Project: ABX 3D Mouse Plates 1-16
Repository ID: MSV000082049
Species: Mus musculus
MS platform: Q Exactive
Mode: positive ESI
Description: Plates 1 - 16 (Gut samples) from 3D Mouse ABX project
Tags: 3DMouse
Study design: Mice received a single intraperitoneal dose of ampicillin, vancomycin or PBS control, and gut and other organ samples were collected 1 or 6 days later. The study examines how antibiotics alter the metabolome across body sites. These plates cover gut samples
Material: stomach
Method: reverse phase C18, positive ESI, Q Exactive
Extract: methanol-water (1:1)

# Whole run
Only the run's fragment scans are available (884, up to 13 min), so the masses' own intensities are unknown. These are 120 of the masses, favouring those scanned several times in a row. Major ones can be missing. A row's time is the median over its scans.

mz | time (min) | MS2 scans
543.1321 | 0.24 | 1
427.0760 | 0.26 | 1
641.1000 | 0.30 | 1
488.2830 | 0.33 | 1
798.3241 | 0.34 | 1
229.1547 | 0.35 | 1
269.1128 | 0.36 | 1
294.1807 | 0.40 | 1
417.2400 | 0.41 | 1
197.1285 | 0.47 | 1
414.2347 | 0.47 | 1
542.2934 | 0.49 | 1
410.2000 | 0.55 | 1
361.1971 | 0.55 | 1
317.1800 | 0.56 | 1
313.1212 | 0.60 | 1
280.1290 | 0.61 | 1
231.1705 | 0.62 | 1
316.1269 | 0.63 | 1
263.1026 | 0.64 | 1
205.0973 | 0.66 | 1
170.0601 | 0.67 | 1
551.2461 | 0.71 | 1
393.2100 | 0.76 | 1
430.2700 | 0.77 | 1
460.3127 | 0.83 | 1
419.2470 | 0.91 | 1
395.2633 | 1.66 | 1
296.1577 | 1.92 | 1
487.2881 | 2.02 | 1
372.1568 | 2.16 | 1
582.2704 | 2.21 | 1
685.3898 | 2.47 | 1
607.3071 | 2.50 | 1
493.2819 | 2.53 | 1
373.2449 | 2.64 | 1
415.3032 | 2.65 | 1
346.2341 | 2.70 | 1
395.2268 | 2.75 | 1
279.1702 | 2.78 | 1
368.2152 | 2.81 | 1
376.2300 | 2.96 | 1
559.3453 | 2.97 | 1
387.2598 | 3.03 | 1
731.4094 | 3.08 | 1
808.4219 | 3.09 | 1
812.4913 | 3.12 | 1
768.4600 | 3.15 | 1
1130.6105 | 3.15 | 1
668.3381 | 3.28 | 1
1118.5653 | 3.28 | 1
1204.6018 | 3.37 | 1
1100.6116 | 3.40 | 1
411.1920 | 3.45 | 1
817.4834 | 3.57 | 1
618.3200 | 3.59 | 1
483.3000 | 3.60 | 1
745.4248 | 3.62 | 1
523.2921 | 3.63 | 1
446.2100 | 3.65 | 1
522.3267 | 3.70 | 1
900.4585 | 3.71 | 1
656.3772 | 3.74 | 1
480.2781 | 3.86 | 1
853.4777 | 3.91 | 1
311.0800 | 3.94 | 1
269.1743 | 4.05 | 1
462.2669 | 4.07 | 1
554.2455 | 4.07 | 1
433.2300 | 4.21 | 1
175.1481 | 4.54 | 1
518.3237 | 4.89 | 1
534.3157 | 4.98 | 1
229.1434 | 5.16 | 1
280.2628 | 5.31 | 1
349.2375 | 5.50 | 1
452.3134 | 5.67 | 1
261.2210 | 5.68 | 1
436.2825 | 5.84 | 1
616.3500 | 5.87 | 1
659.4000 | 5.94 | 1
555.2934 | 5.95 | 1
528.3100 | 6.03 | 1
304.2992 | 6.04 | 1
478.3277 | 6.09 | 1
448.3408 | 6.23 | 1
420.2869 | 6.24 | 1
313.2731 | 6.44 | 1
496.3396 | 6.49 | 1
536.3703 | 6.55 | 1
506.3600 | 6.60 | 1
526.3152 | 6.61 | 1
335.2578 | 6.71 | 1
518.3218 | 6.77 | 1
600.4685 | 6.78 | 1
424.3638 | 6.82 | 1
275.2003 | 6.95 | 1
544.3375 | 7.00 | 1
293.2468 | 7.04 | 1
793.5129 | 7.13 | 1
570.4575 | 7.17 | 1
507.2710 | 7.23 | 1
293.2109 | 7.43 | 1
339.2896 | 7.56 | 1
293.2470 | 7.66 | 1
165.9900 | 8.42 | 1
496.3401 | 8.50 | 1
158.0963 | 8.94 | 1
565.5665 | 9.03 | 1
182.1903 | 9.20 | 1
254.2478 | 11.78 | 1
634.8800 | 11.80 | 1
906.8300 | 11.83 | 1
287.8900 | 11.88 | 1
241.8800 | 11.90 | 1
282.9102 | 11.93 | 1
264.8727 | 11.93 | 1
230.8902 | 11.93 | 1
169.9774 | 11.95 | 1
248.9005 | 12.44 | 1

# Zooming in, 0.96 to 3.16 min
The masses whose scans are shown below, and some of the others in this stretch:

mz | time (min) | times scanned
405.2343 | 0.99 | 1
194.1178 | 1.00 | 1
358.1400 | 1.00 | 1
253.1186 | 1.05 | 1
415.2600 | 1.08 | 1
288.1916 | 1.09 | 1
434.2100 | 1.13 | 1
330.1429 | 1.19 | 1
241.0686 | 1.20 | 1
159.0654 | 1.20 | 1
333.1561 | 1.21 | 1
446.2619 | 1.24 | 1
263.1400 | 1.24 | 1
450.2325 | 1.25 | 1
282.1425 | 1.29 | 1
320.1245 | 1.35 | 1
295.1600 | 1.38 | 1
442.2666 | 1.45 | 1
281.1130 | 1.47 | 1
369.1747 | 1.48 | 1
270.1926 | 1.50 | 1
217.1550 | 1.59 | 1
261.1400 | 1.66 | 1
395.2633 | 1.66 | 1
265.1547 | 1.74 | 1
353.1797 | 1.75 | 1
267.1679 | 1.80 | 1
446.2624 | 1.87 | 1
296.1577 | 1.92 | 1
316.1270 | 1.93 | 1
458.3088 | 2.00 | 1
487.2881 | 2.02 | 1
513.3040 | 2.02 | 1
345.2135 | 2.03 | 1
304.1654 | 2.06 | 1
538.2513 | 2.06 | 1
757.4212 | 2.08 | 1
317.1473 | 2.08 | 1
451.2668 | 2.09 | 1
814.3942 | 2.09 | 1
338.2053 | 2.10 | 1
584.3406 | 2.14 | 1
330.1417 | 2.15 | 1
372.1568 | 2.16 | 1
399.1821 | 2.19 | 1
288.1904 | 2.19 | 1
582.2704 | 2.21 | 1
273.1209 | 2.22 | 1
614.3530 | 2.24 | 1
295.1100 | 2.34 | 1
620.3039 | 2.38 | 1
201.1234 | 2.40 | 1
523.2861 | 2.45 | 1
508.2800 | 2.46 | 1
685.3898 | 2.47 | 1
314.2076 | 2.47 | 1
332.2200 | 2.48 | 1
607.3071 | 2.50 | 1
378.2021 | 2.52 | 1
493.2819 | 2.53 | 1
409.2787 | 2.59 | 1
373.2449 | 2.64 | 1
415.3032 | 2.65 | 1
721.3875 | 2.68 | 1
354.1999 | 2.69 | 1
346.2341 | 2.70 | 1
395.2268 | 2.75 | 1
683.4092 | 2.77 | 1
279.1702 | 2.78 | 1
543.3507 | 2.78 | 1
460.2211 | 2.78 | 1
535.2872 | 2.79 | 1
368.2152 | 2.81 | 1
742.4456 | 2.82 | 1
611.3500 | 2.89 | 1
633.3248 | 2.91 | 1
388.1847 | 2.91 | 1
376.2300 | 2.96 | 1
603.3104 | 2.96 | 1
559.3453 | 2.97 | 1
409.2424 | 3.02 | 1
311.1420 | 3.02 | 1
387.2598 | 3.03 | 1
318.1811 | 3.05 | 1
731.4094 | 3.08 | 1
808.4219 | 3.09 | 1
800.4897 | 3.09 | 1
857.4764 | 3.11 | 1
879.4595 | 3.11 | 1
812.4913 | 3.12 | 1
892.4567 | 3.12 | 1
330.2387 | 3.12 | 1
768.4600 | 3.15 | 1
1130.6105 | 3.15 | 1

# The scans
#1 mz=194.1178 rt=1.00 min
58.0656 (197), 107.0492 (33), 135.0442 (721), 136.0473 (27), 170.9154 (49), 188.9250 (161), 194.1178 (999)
Tentatively (4-carboxyphenyl)methyl-trimethylazanium, C[N+](C)(C)Cc1ccc(C(=O)O)cc1 or a related isomer (C11H16NO2, [M]+). Likely class: Benzene and substituted derivatives.
Possible structures for C11H16NO2 [M]+ (probability):
(4-carboxyphenyl)methyl-trimethylazanium, C[N+](C)(C)Cc1ccc(C(=O)O)cc1, p=0.43
(3-carboxyphenyl)methyl-trimethylazanium, C[N+](C)(C)Cc1cccc(C(=O)O)c1, p=0.03
not listed, p=0.54
Peaks:
m/z 58.0656 C3H8N+ (loss of C8H8O2)
m/z 107.0492 C7H7O+ (loss of C4H9NO)
m/z 135.0442 C8H7O2+ (loss of C3H9N)
m/z 194.1178 C11H16NO2+ (precursor)

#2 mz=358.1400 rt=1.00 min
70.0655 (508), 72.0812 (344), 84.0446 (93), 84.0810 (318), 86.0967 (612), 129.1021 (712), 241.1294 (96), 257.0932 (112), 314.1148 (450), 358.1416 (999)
Ranked ion formulas (unconfirmed): C18H20N3O5+ 0.88. Top candidate: [M+H]+ of C18H19N3O5. Assuming C18H20N3O5+: assigned product ions: 314.1148 C16H16N3O4+, 257.0932 C14H13N2O3+, 129.1021 C6H13N2O+, 86.0967 C5H12N+, 84.0810 C5H10N+, 84.0446 C4H6NO+, 72.0812 C4H10N+, 70.0655 C4H8N+.

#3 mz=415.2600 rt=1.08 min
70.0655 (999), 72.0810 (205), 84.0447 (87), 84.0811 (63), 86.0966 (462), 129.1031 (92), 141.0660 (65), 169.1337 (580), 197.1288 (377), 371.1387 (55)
Ranked ion formulas (unconfirmed): C24H35N2O4+ 0.38. Low-mass fragments fit 169.1337 C9H17N2O+, 141.0660 C6H9N2O2+, 129.1031 C6H13N2O+, 86.0966 C5H12N+, 84.0811 C5H10N+, 84.0447 C4H6NO+, 72.0810 C4H10N+, 70.0655 C4H8N+. Often a marker: 86.0966 (leucine or isoleucine immonium), 70.0655 (proline immonium); isomers are possible.

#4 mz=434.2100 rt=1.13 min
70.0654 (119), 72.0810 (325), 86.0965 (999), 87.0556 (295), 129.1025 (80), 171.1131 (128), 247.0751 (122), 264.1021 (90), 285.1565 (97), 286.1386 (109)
Low-mass fragments fit 171.1131 C8H15N2O2+, 129.1025 C6H13N2O+, 87.0556 C3H7N2O+, 86.0965 C5H12N+, 72.0810 C4H10N+, 70.0654 C4H8N+. Often a marker: 86.0965 (leucine or isoleucine immonium); isomers are possible.

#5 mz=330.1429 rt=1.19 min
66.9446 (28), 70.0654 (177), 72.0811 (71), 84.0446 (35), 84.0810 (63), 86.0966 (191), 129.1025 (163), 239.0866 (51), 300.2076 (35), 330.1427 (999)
C15H21N3NaO4+; most likely C15H21N3O4 as [M+Na]+. No structure assigned. This ion alone may not settle the call.
Peaks:
m/z 70.0654 C4H8N+
m/z 72.0811 C4H10N+
m/z 84.0446 C4H6NO+
m/z 84.0810 C5H10N+
m/z 86.0966 C5H12N+
m/z 129.1025 C6H13N2O+
m/z 330.1427 C15H21N3NaO4+ (precursor)

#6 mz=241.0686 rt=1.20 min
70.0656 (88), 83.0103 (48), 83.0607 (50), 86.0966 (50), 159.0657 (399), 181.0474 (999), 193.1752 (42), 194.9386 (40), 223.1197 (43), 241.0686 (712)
Tentatively triacetin, CC(=O)OCC(COC(C)=O)OC(C)=O or a related isomer (C9H14O6, [M+Na]+). A better scan would help confirm this.
Possible structures for C9H14O6 [M+Na]+ (probability):
triacetin, CC(=O)OCC(COC(C)=O)OC(C)=O, p=0.40
dimethyl 3-acetyloxypentanedioate, COC(=O)CC(CC(=O)OC)OC(C)=O, p=0.05
not listed, p=0.55
Peaks:
m/z 83.0103 C2H4NaO2+ (loss of C7H10O4)
m/z 159.0657 C7H11O4+ (loss of C2H3NaO2)
m/z 181.0474 C7H10NaO4+ (loss of C2H4O2)
m/z 241.0686 C9H14NaO6+ (precursor)

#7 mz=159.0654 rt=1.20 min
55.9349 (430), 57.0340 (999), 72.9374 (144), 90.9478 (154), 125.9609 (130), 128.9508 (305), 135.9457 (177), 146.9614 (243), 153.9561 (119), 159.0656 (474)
Tentative composition C7H11O4+.

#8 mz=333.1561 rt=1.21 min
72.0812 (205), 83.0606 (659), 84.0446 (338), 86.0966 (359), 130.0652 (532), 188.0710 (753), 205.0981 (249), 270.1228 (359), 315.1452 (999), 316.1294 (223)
Tentatively Glutaminyl-tryptophan, NC(=O)CCC(N)C(=O)NC(Cc1c[nH]c2ccccc12)C(=O)O or a related isomer (C16H20N4O4, [M+H]+). Likely class: Carboxylic acids and derivatives.
Peaks:
m/z 72.0812 C4H10N+
m/z 83.0606 C4H7N2+
m/z 84.0446 C4H6NO+
m/z 86.0966 C5H12N+
m/z 130.0652 C9H8N+
m/z 188.0710 C11H10NO2+ (loss of C5H11N3O2)
m/z 205.0981 C11H13N2O2+ (loss of C5H8N2O2)
m/z 270.1228 C15H16N3O2+ (loss of CH5NO2)
m/z 315.1452 C16H19N4O3+ (loss of H2O)
m/z 316.1294 C16H18N3O4+ (loss of NH3)

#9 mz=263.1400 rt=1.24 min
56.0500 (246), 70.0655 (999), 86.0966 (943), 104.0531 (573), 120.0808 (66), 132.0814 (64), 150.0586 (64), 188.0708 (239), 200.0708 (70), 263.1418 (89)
Tentative composition C14H19N2O3+. May be an in-source fragment.
Peaks:
m/z 56.0500 C3H6N+
m/z 70.0655 C4H8N+ (loss of C10H11NO3)
m/z 86.0966 C5H12N+ (loss of C9H7NO3)
m/z 120.0808 C8H10N+ (loss of C6H9NO3)
m/z 132.0814 C9H10N+ (loss of C5H9NO3)
m/z 188.0708 C11H10NO2+ (loss of C3H9NO)
m/z 200.0708 C12H10NO2+
m/z 263.1418 C14H19N2O3+ (precursor)

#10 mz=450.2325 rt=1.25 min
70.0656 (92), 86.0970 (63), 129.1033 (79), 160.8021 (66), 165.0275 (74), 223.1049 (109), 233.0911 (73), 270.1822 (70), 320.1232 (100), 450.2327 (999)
Tentative composition C19H33N5NaO6+. This ion alone may not settle the call.
Peaks:
m/z 70.0656 C4H8N+
m/z 86.0970 C5H12N+
m/z 129.1033 C6H13N2O+
m/z 165.0275 C5H6N2NaO3+
m/z 450.2327 C19H33N5NaO6+ (precursor)

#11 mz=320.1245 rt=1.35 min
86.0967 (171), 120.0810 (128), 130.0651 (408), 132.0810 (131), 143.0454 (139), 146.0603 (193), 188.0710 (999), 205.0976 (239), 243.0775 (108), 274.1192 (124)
Likely aspartyltryptophan, NC(CC(=O)O)C(=O)NC(Cc1c[nH]c2ccccc12)C(=O)O or a close isomer (C15H17N3O5, [M+H]+). Likely class: Carboxylic acids and derivatives.
Peaks:
m/z 86.0967 C5H12N+
m/z 120.0810 C8H10N+
m/z 130.0651 C9H8N+ (loss of C6H10N2O5)
m/z 132.0810 C9H10N+ (loss of C6H8N2O5)
m/z 143.0454 C5H7N2O3+ (loss of C10H11NO2)
m/z 146.0603 C9H8NO+ (loss of C6H10N2O4)
m/z 188.0710 C11H10NO2+ (loss of C4H8N2O3)
m/z 205.0976 C11H13N2O2+ (loss of C4H5NO3)
m/z 243.0775 C13H11N2O3+ (loss of C2H7NO2)
m/z 274.1192 C14H16N3O3+ (loss of CH2O2)

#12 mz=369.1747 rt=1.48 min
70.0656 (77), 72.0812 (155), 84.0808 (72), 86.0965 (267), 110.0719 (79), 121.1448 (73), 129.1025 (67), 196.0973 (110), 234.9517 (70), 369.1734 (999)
Low-mass fragments fit 129.1025 C6H13N2O+, 86.0965 C5H12N+, 84.0808 C5H10N+, 72.0812 C4H10N+, 70.0656 C4H8N+. Often a marker: 86.0965 (leucine or isoleucine immonium), 84.0808 (lysine or pipecolate immonium), 70.0656 (proline immonium); isomers are possible.

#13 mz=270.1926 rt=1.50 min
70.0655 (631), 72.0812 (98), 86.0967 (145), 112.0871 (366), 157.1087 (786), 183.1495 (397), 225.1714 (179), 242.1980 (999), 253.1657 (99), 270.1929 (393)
Tentatively CCC(C)C(NC(=O)C(N)CCCN=C(N)N)C(=O)O or a related isomer (C12H25N5O3, [M+H-H2O]+). Likely class: Carboxylic acids and derivatives.
Peaks:
m/z 70.0655 C4H8N+
m/z 72.0812 C4H10N+ (loss of C8H14N4O2)
m/z 86.0967 C5H12N+ (loss of C7H12N4O2)
m/z 112.0871 C5H10N3+ (loss of C7H14N2O2)
m/z 157.1087 C6H13N4O+ (loss of C6H11NO)
m/z 183.1495 C10H19N2O+ (loss of C2H5N3O)
m/z 225.1714 C11H21N4O+ (loss of CH3NO)
m/z 242.1980 C11H24N5O+ (loss of CO)
m/z 253.1657 C12H21N4O2+ (loss of NH3)
m/z 270.1929 C12H24N5O2+ (precursor)

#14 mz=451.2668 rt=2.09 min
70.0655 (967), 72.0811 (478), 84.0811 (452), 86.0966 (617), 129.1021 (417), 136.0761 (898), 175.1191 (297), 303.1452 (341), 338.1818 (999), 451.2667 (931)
Tentatively tyrosylisoleucylarginine, CCC(C)C(NC(=O)C(N)Cc1ccc(O)cc1)C(=O)NC(CCCN=C(N)N)C(=O)O or a related isomer (C21H34N6O5, [M+H]+). Likely class: Polypeptides.
Peaks:
m/z 70.0655 C4H8N+
m/z 72.0811 C4H10N+
m/z 84.0811 C5H10N+
m/z 86.0966 C5H12N+
m/z 129.1021 C6H13N2O+
m/z 136.0761 C8H10NO+
m/z 175.1191 C6H15N4O2+
m/z 303.1452 C15H19N4O3+ (loss of C6H16N2O2)
m/z 338.1818 C15H24N5O4+ (loss of C6H11NO)
m/z 451.2667 C21H35N6O5+ (precursor)

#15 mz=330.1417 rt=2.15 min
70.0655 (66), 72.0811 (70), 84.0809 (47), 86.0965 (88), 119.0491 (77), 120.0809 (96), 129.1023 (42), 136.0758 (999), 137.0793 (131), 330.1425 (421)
Low-mass fragments fit 136.0758 C8H10NO+, 120.0809 C8H10N+, 86.0965 C5H12N+, 72.0811 C4H10N+, 70.0655 C4H8N+. Often a marker: 136.0758 (tyrosine immonium); isomers are possible.

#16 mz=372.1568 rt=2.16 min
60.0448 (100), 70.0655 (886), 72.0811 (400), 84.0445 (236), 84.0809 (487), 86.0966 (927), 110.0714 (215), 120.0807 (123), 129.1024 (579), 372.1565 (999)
Tentative composition C14H27N3NaO5S+. This ion alone may not settle the call.
Peaks:
m/z 60.0448 C2H6NO+
m/z 70.0655 C4H8N+
m/z 72.0811 C4H10N+
m/z 84.0445 C4H6NO+
m/z 84.0809 C5H10N+
m/z 86.0966 C5H12N+
m/z 110.0714 C5H8N3+
m/z 120.0807 C8H10N+
m/z 129.1024 C6H13N2O+
m/z 372.1565 C14H27N3NaO5S+ (precursor)

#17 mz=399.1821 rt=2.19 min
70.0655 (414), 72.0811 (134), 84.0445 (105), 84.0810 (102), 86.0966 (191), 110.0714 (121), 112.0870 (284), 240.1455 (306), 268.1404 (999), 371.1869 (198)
Mass differences fit CO to 371.1869. Low-mass fragments fit 112.0870 C5H10N3+, 110.0714 C5H8N3+, 86.0966 C5H12N+, 84.0810 C5H10N+, 84.0445 C4H6NO+, 72.0811 C4H10N+, 70.0655 C4H8N+. Often a marker: 86.0966 (leucine or isoleucine immonium), 70.0655 (proline immonium); isomers are possible.

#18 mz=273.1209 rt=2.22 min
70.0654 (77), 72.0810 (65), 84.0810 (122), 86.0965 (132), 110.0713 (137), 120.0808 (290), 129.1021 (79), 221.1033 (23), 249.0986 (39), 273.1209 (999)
C13H18N2NaO3+; most likely C13H18N2O3 as [M+Na]+. No structure assigned. Likely class: Carboxylic acids and derivatives. This ion alone may not settle the call.
Peaks:
m/z 70.0654 C4H8N+
m/z 72.0810 C4H10N+
m/z 84.0810 C5H10N+ (loss of C8H8NNaO3)
m/z 86.0965 C5H12N+ (loss of C8H6NNaO3)
m/z 120.0808 C8H10N+ (loss of C5H8NNaO3)
m/z 129.1021 C6H13N2O+ (loss of C7H5NaO2)
m/z 273.1209 C13H18N2NaO3+ (precursor)

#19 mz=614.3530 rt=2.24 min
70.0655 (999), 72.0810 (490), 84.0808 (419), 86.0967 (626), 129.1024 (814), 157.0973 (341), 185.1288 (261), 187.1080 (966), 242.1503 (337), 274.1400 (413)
C27H48N7O9+; most likely C27H47N7O9 as [M+H]+. No structure assigned. Likely class: Polypeptides.
Possible structures for C27H47N7O9 [M+H]+ (probability):
CC(C)CC(N)C(=O)NC(C)C(=O)NCC(=O)NC(C(=O)NC(CO)C(=O)N1CCCC1C(=O)NC(C)C(=O)O)C(C)C (in silico), p=0.11
not listed, p=0.89
Peaks:
m/z 70.0655 C4H8N+
m/z 72.0810 C4H10N+
m/z 84.0808 C5H10N+
m/z 86.0967 C5H12N+
m/z 129.1024 C6H13N2O+
m/z 157.0973 C7H13N2O2+
m/z 185.1288 C9H17N2O2+
m/z 187.1080 C8H15N2O3+
m/z 242.1503 C11H20N3O3+

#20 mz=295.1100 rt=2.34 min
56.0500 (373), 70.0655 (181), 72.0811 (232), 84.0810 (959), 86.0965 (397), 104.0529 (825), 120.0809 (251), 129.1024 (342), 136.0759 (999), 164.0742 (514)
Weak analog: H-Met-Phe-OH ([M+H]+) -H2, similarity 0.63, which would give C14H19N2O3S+. Ranked ion formulas (unconfirmed): C14H19N2O3S+ 0.09. Low-mass fragments fit 136.0759 C8H10NO+, 129.1024 C6H13N2O+, 120.0809 C8H10N+, 86.0965 C5H12N+, 84.0810 C5H10N+, 72.0811 C4H10N+, 70.0655 C4H8N+, 56.0500 C3H6N+. Often a marker: 136.0759 (tyrosine immonium), 120.0809 (phenylalanine immonium), 86.0965 (leucine or isoleucine immonium); isomers are possible.

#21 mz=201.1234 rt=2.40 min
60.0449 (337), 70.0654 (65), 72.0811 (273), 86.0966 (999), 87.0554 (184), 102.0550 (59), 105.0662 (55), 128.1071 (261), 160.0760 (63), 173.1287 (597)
C9H17N2O3+; most likely C9H16N2O3 as [M+H]+. No structure assigned. Likely class: Carboxylic acids and derivatives.
Possible structures for C9H16N2O3 [M+H]+ (probability):
Cyclo-(Ile-Ser), CCC(C)C1NC(=O)C(CO)NC1=O, p=0.29
CC(C)CC1N=C(O)C(CO)N=C1O, p=0.19
not listed, p=0.52
Peaks:
m/z 60.0449 C2H6NO+ (loss of C7H11NO2)
m/z 70.0654 C4H8N+ (loss of C5H9NO3)
m/z 72.0811 C4H10N+ (loss of C5H7NO3)
m/z 86.0966 C5H12N+ (loss of C4H5NO3)
m/z 87.0554 C3H7N2O+ (loss of C6H10O2)
m/z 102.0550 C4H8NO2+ (loss of C5H9NO)
m/z 105.0662 C3H9N2O2+ (loss of C6H8O)
m/z 128.1071 C7H14NO+ (loss of C2H3NO2)
m/z 173.1287 C8H17N2O2+ (loss of CO)

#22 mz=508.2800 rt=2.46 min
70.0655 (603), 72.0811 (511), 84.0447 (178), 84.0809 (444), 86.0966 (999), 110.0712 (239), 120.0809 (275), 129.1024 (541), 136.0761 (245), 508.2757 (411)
Ranked ion formulas (unconfirmed): C29H38N3O5+ 0.71. Top candidate: [M+H]+ of C29H37N3O5. Assuming C29H38N3O5+: fragments: 136.0761 C8H10NO+, 129.1024 C6H13N2O+, 120.0809 C8H10N+, 110.0712 C5H8N3+, 86.0966 C5H12N+, 84.0809 C5H10N+, 84.0447 C4H6NO+, 72.0811 C4H10N+, 70.0655 C4H8N+.

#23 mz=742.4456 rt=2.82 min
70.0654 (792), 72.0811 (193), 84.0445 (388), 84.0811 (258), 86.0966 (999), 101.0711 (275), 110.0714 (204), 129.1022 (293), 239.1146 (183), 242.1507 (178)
Tentative composition C38H60N7O8+. A better scan would help confirm this.
Peaks:
m/z 70.0654 C4H8N+
m/z 72.0811 C4H10N+
m/z 84.0445 C4H6NO+
m/z 84.0811 C5H10N+
m/z 86.0966 C5H12N+
m/z 101.0711 C4H9N2O+
m/z 110.0714 C5H8N3+
m/z 129.1022 C6H13N2O+
m/z 239.1146 C10H15N4O3+
m/z 242.1507 C11H20N3O3+

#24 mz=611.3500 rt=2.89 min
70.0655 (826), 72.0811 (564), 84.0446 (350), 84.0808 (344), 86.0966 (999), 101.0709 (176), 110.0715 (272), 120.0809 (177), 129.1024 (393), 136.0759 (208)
The ion is C27H47N8O8+. This ion alone may not settle the call.
Peaks:
m/z 70.0655 C4H8N+
m/z 72.0811 C4H10N+
m/z 84.0446 C4H6NO+
m/z 84.0808 C5H10N+
m/z 86.0966 C5H12N+
m/z 101.0709 C4H9N2O+
m/z 110.0715 C5H8N3+
m/z 120.0809 C8H10N+
m/z 129.1024 C6H13N2O+
m/z 136.0759 C8H10NO+

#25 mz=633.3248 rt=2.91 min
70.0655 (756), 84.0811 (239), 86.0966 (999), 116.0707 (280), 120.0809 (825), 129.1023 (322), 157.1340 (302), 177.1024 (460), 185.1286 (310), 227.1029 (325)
C30H45N6O9+; most likely C30H44N6O9 as [M+H]+. No structure assigned. Likely class: Polypeptides.
Possible structures for C30H44N6O9 [M+H]+ (probability):
CC(C)CC(N)C(=O)NC(C)C(=O)NCC(=O)NC(Cc1ccccc1)C(=O)NC(CCC(=O)O)C(=O)N1CCCC1C(=O)O (in silico), p=0.11
not listed, p=0.89
Peaks:
m/z 70.0655 C4H8N+
m/z 84.0811 C5H10N+
m/z 86.0966 C5H12N+
m/z 116.0707 C5H10NO2+
m/z 120.0809 C8H10N+
m/z 129.1023 C6H13N2O+
m/z 157.1340 C8H17N2O+
m/z 177.1024 C10H13N2O+
m/z 185.1286 C9H17N2O2+
m/z 227.1029 C10H15N2O4+

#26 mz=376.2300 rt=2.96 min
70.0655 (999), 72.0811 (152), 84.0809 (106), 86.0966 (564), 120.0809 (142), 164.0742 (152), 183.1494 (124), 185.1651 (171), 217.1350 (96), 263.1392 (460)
Low-mass fragments fit 120.0809 C8H10N+, 86.0966 C5H12N+, 84.0809 C5H10N+, 72.0811 C4H10N+, 70.0655 C4H8N+. Often a marker: 86.0966 (leucine or isoleucine immonium), 70.0655 (proline immonium); isomers are possible.

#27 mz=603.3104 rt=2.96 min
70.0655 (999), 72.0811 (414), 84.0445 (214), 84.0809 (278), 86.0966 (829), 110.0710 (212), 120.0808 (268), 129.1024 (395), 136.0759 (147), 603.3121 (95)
Tentative composition C27H44N6NaO8+. This ion alone may not settle the call.
Peaks:
m/z 70.0655 C4H8N+
m/z 72.0811 C4H10N+
m/z 84.0445 C4H6NO+
m/z 84.0809 C5H10N+
m/z 86.0966 C5H12N+
m/z 110.0710 C5H8N3+
m/z 120.0808 C8H10N+
m/z 129.1024 C6H13N2O+
m/z 136.0759 C8H10NO+
m/z 603.3121 C27H44N6NaO8+ (precursor)

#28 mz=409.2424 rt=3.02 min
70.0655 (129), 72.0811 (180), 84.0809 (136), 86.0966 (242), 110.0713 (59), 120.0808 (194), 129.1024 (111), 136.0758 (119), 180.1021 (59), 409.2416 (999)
C18H34N4NaO5+; most likely C18H34N4O5 as [M+Na]+. No structure assigned. This ion alone may not settle the call.
Peaks:
m/z 70.0655 C4H8N+
m/z 72.0811 C4H10N+
m/z 84.0809 C5H10N+
m/z 86.0966 C5H12N+
m/z 110.0713 C5H8N3+
m/z 120.0808 C8H10N+
m/z 129.1024 C6H13N2O+
m/z 136.0758 C8H10NO+
m/z 180.1021 C10H14NO2+
m/z 409.2416 C18H34N4NaO5+ (precursor)

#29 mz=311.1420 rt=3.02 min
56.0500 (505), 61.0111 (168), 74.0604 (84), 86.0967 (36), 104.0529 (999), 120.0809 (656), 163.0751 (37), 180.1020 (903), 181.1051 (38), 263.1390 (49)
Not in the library, but it fragments like H-Met-Phe-OH (CSCCC(N)C(=O)NC(Cc1ccccc1)C(=O)O) offset by +14.0157 = +CH2. Likely C15H22N2O3S, observed as [M+H]+. Reads as one more CH2 (methylated form or homolog). The scaffold is a hypothesis.
Peaks:
m/z 56.0500 C3H6N+
m/z 61.0111 C2H5S+
m/z 74.0604 C3H8NO+
m/z 86.0967 C5H12N+
m/z 104.0529 C4H10NS+
m/z 120.0809 C8H10N+ (loss of C7H13NO3S)
m/z 180.1020 C10H14NO2+ (loss of C5H9NOS)
m/z 263.1390 C14H19N2O3+ (loss of CH4S)

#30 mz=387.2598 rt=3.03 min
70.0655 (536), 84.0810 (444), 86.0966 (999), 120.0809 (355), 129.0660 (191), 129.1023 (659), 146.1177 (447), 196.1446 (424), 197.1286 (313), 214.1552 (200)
Elutes with scan 28, and together they fit one molecule, C18H34N4O5, as [M+Na]+ there and [M+H]+ here. So this ion is probably C18H35N4O5+.
Peaks:
m/z 70.0655 C4H8N+
m/z 84.0810 C5H10N+
m/z 86.0966 C5H12N+
m/z 129.0660 C5H9N2O2+
m/z 129.1023 C6H13N2O+
m/z 146.1177 C7H16NO2+
m/z 196.1446 C10H18N3O+ (loss of C8H17NO4)
m/z 197.1286 C10H17N2O2+ (loss of C8H18N2O3)
m/z 214.1552 C10H20N3O2+ (loss of C8H15NO3)

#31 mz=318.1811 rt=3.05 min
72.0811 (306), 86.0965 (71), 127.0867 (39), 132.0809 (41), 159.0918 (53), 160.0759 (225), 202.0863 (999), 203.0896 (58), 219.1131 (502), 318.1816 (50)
Level 3: related to the [M+H]+ ion of Val-trp, CC(C)C(N)C(=O)NC(Cc1c[nH]c2ccccc12)C(=O)O, with +CH2 (+14.0157 Da). Formula C17H23N3O3, [M+H]+. Suggests one more CH2 (methylated form or homolog).
Peaks:
m/z 72.0811 C4H10N+
m/z 86.0965 C5H12N+
m/z 127.0867 C6H11N2O+ (loss of C11H13NO2)
m/z 132.0809 C9H10N+ (loss of C8H14N2O3)
m/z 159.0918 C10H11N2+ (loss of C7H13NO3)
m/z 160.0759 C10H10NO+ (loss of C7H14N2O2)
m/z 202.0863 C12H12NO2+ (loss of C5H12N2O)
m/z 219.1131 C12H15N2O2+ (loss of C5H9NO)
m/z 318.1816 C17H24N3O3+ (precursor)

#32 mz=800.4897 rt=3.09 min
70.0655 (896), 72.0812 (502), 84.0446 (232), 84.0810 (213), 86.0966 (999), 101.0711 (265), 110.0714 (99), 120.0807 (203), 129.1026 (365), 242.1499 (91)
Low-mass fragments fit 129.1026 C6H13N2O+, 120.0807 C8H10N+, 110.0714 C5H8N3+, 101.0711 C4H9N2O+, 86.0966 C5H12N+, 84.0810 C5H10N+, 84.0446 C4H6NO+, 72.0812 C4H10N+, 70.0655 C4H8N+. Often a marker: 120.0807 (phenylalanine immonium), 86.0966 (leucine or isoleucine immonium), 84.0810 (lysine or pipecolate immonium); isomers are possible.

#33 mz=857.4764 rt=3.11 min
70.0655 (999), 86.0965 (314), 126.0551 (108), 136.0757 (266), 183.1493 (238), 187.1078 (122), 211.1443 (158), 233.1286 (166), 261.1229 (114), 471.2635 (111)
C42H65N8O11+; most likely C42H64N8O11 as [M+H]+. No structure assigned.
Peaks:
m/z 70.0655 C4H8N+
m/z 86.0965 C5H12N+
m/z 126.0551 C6H8NO2+
m/z 136.0757 C8H10NO+
m/z 183.1493 C10H19N2O+
m/z 187.1078 C8H15N2O3+
m/z 211.1443 C11H19N2O2+
m/z 233.1286 C13H17N2O2+
m/z 261.1229 C14H17N2O3+

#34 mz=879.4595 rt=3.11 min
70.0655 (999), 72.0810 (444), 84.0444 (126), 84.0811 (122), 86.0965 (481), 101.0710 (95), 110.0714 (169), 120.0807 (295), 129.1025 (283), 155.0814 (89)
Comes out with scan 33, and together they fit one molecule, C42H64N8O11, as [M+H]+ there and [M+Na]+ here. The ion is then C42H64N8NaO11+.
Peaks:
m/z 70.0655 C4H8N+
m/z 72.0810 C4H10N+
m/z 84.0444 C4H6NO+
m/z 84.0811 C5H10N+
m/z 86.0965 C5H12N+
m/z 101.0710 C4H9N2O+
m/z 110.0714 C5H8N3+
m/z 120.0807 C8H10N+
m/z 129.1025 C6H13N2O+
m/z 155.0814 C7H11N2O2+

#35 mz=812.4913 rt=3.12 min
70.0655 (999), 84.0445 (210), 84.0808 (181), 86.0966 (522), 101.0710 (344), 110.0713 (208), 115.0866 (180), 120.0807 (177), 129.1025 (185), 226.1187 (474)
Low-mass fragments fit 129.1025 C6H13N2O+, 120.0807 C8H10N+, 115.0866 C5H11N2O+, 110.0713 C5H8N3+, 101.0710 C4H9N2O+, 86.0966 C5H12N+, 84.0808 C5H10N+, 84.0445 C4H6NO+, 70.0655 C4H8N+. Often a marker: 120.0807 (phenylalanine immonium), 110.0713 (histidine immonium), 86.0966 (leucine or isoleucine immonium); isomers are possible.

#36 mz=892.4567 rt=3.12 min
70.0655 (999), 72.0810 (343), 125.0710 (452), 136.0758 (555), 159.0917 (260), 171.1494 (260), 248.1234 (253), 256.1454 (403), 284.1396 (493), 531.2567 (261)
Likely CC(C)C(N)C(=O)NC(C(=O)NC(Cc1ccc(O)cc1)C(=O)N1CCCC1C(=O)NC(Cc1c[nH]c2ccccc12)C(=O)NC(C(=O)NC(CCC(N)=O)C(=O)O)C(C)O)C(C)C or a close isomer (C44H61N9O11, [M+H]+). Likely class: Polypeptides.
Peaks:
m/z 70.0655 C4H8N+
m/z 72.0810 C4H10N+
m/z 125.0710 C6H9N2O+
m/z 136.0758 C8H10NO+
m/z 159.0917 C10H11N2+
m/z 171.1494 C9H19N2O+
m/z 248.1234 C9H18N3O5+
m/z 256.1454 C15H18N3O+
m/z 284.1396 C16H18N3O2+

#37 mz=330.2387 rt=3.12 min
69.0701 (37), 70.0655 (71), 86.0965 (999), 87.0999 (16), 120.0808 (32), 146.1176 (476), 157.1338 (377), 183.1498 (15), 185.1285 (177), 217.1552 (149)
C16H32N3O4+; most likely C16H31N3O4 as [M+H]+. No structure assigned. Likely class: Polypeptides.
Peaks:
m/z 70.0655 C4H8N+
m/z 86.0965 C5H12N+
m/z 146.1176 C7H16NO2+ (loss of C9H16N2O2)
m/z 157.1338 C8H17N2O+ (loss of C8H15NO3)
m/z 185.1285 C9H17N2O2+ (loss of C7H15NO2)
m/z 217.1552 C10H21N2O3+ (loss of C6H11NO)

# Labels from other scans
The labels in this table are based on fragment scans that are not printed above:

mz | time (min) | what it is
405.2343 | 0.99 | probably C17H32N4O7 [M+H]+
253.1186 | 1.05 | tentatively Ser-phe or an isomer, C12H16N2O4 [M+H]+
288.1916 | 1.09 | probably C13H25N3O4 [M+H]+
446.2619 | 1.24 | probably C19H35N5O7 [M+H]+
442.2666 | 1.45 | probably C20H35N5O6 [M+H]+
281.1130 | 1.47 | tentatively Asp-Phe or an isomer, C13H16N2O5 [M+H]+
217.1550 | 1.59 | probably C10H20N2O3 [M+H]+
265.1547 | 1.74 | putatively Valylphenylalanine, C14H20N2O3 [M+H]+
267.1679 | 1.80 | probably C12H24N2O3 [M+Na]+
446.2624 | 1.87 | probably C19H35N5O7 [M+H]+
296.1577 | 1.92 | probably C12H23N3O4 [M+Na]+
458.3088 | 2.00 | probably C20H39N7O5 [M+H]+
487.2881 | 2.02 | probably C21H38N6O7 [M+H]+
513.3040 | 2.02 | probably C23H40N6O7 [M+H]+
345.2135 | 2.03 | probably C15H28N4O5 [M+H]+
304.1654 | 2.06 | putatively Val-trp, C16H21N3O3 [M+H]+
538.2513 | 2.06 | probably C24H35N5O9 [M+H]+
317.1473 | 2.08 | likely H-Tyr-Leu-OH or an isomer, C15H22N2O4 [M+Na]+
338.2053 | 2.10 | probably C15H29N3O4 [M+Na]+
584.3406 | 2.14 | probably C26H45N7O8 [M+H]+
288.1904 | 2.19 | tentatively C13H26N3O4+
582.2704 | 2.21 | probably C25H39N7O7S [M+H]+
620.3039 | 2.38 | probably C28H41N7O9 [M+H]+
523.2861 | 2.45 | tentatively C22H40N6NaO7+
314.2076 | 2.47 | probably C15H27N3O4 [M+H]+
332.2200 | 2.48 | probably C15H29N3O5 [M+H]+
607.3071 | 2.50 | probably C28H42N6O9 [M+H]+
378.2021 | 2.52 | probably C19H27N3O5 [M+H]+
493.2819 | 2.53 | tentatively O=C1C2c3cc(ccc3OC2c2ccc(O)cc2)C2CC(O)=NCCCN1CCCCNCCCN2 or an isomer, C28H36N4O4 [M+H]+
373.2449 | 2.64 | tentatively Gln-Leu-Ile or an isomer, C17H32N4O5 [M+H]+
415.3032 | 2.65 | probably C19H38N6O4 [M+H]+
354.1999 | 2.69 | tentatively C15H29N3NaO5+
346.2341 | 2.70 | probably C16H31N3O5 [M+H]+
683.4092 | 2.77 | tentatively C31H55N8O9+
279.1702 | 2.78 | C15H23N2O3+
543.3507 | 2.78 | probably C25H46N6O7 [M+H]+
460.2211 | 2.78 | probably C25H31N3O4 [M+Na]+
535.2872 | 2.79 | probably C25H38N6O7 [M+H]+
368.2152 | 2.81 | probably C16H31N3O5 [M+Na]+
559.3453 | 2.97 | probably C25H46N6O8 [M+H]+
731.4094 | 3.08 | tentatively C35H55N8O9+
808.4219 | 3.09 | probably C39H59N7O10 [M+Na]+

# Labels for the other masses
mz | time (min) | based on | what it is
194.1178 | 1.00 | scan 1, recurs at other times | tentatively (4-carboxyphenyl)methyl-trimethylazanium or an isomer, C11H16NO2 [M]+, usually a lab contaminant (perhaps background, or a peak's tail)
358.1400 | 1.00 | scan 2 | unlabelled
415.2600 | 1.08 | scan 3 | unlabelled
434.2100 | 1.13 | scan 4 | unlabelled
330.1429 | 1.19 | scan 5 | probably C15H21N3O4 [M+Na]+
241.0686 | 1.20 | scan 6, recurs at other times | tentatively triacetin or an isomer, C9H14O6 [M+Na]+ (perhaps background, or a peak's tail)
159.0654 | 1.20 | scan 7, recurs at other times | tentatively C7H11O4+ (perhaps background, or a peak's tail)
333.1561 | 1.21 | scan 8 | tentatively Glutaminyl-tryptophan or an isomer, C16H20N4O4 [M+H]+
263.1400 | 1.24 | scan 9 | tentatively C14H19N2O3+
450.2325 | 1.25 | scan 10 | tentatively C19H33N5NaO6+
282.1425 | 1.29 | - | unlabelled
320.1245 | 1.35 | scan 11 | likely aspartyltryptophan or an isomer, C15H17N3O5 [M+H]+
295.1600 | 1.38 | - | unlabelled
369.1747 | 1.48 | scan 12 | unlabelled
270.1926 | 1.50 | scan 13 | tentatively CCC(C)C(NC(=O)C(N)CCCN=C(N)N)C(=O)O or an isomer, C12H25N5O3 [M+H-H2O]+
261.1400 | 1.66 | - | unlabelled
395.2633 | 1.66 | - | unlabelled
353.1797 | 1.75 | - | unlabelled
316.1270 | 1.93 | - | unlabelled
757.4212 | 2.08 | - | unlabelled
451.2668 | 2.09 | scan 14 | tentatively tyrosylisoleucylarginine or an isomer, C21H34N6O5 [M+H]+
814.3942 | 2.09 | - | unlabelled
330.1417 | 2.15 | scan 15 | unlabelled
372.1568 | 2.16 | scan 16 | tentatively C14H27N3NaO5S+
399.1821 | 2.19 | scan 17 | unlabelled
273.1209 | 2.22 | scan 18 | probably C13H18N2O3 [M+Na]+
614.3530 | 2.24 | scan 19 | probably C27H47N7O9 [M+H]+
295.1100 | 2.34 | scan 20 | unlabelled
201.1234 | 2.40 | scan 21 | probably C9H16N2O3 [M+H]+
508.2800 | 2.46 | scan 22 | unlabelled
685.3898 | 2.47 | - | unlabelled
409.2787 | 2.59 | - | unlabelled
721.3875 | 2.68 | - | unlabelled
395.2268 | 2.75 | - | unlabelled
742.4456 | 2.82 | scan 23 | tentatively C38H60N7O8+
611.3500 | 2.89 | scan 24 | probably C27H47N8O8+
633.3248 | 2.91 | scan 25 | probably C30H44N6O9 [M+H]+
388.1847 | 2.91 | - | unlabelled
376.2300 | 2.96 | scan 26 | unlabelled
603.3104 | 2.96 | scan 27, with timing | tentatively C27H44N6NaO8+, though it may just be [M+2Na-H]+ of the molecule that gives 559.3453 (C25H46N6O8)
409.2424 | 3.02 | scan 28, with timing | probably [M+Na]+ of the molecule that gives 387.2598 (C18H34N4O5)
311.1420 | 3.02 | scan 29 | probably C15H22N2O3S [M+H]+
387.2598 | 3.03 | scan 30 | probably C18H34N4O5 [M+H]+
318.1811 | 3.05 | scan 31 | probably C17H23N3O3 [M+H]+
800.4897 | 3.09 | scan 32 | unlabelled
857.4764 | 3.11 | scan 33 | probably C42H64N8O11 [M+H]+
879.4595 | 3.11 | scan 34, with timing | probably [M+Na]+ of the molecule that gives 857.4764 (C42H64N8O11)
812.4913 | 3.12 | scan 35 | unlabelled
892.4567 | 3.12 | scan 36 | likely CC(C)C(N)C(=O)NC(C(=O)NC(Cc1ccc(O)cc1)C(=O)N1CCCC1C(=O)NC(Cc1c[nH]c2ccccc12)C(=O)NC(C(=O)NC(CCC(N)=O)C(=O)O)C(C)O)C(C)C or an isomer, C44H61N9O11 [M+H]+
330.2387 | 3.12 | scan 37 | probably C16H31N3O4 [M+H]+
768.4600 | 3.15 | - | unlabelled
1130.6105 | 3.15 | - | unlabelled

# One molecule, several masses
- At 3.03 min, 2 masses probably come from one molecule, C18H34N4O5: 387.2598 [M+H]+ and 409.2424 [M+Na]+.
- At 3.11 min, 2 masses probably come from one molecule, C42H64N8O11: 857.4764 [M+H]+ and 879.4595 [M+Na]+.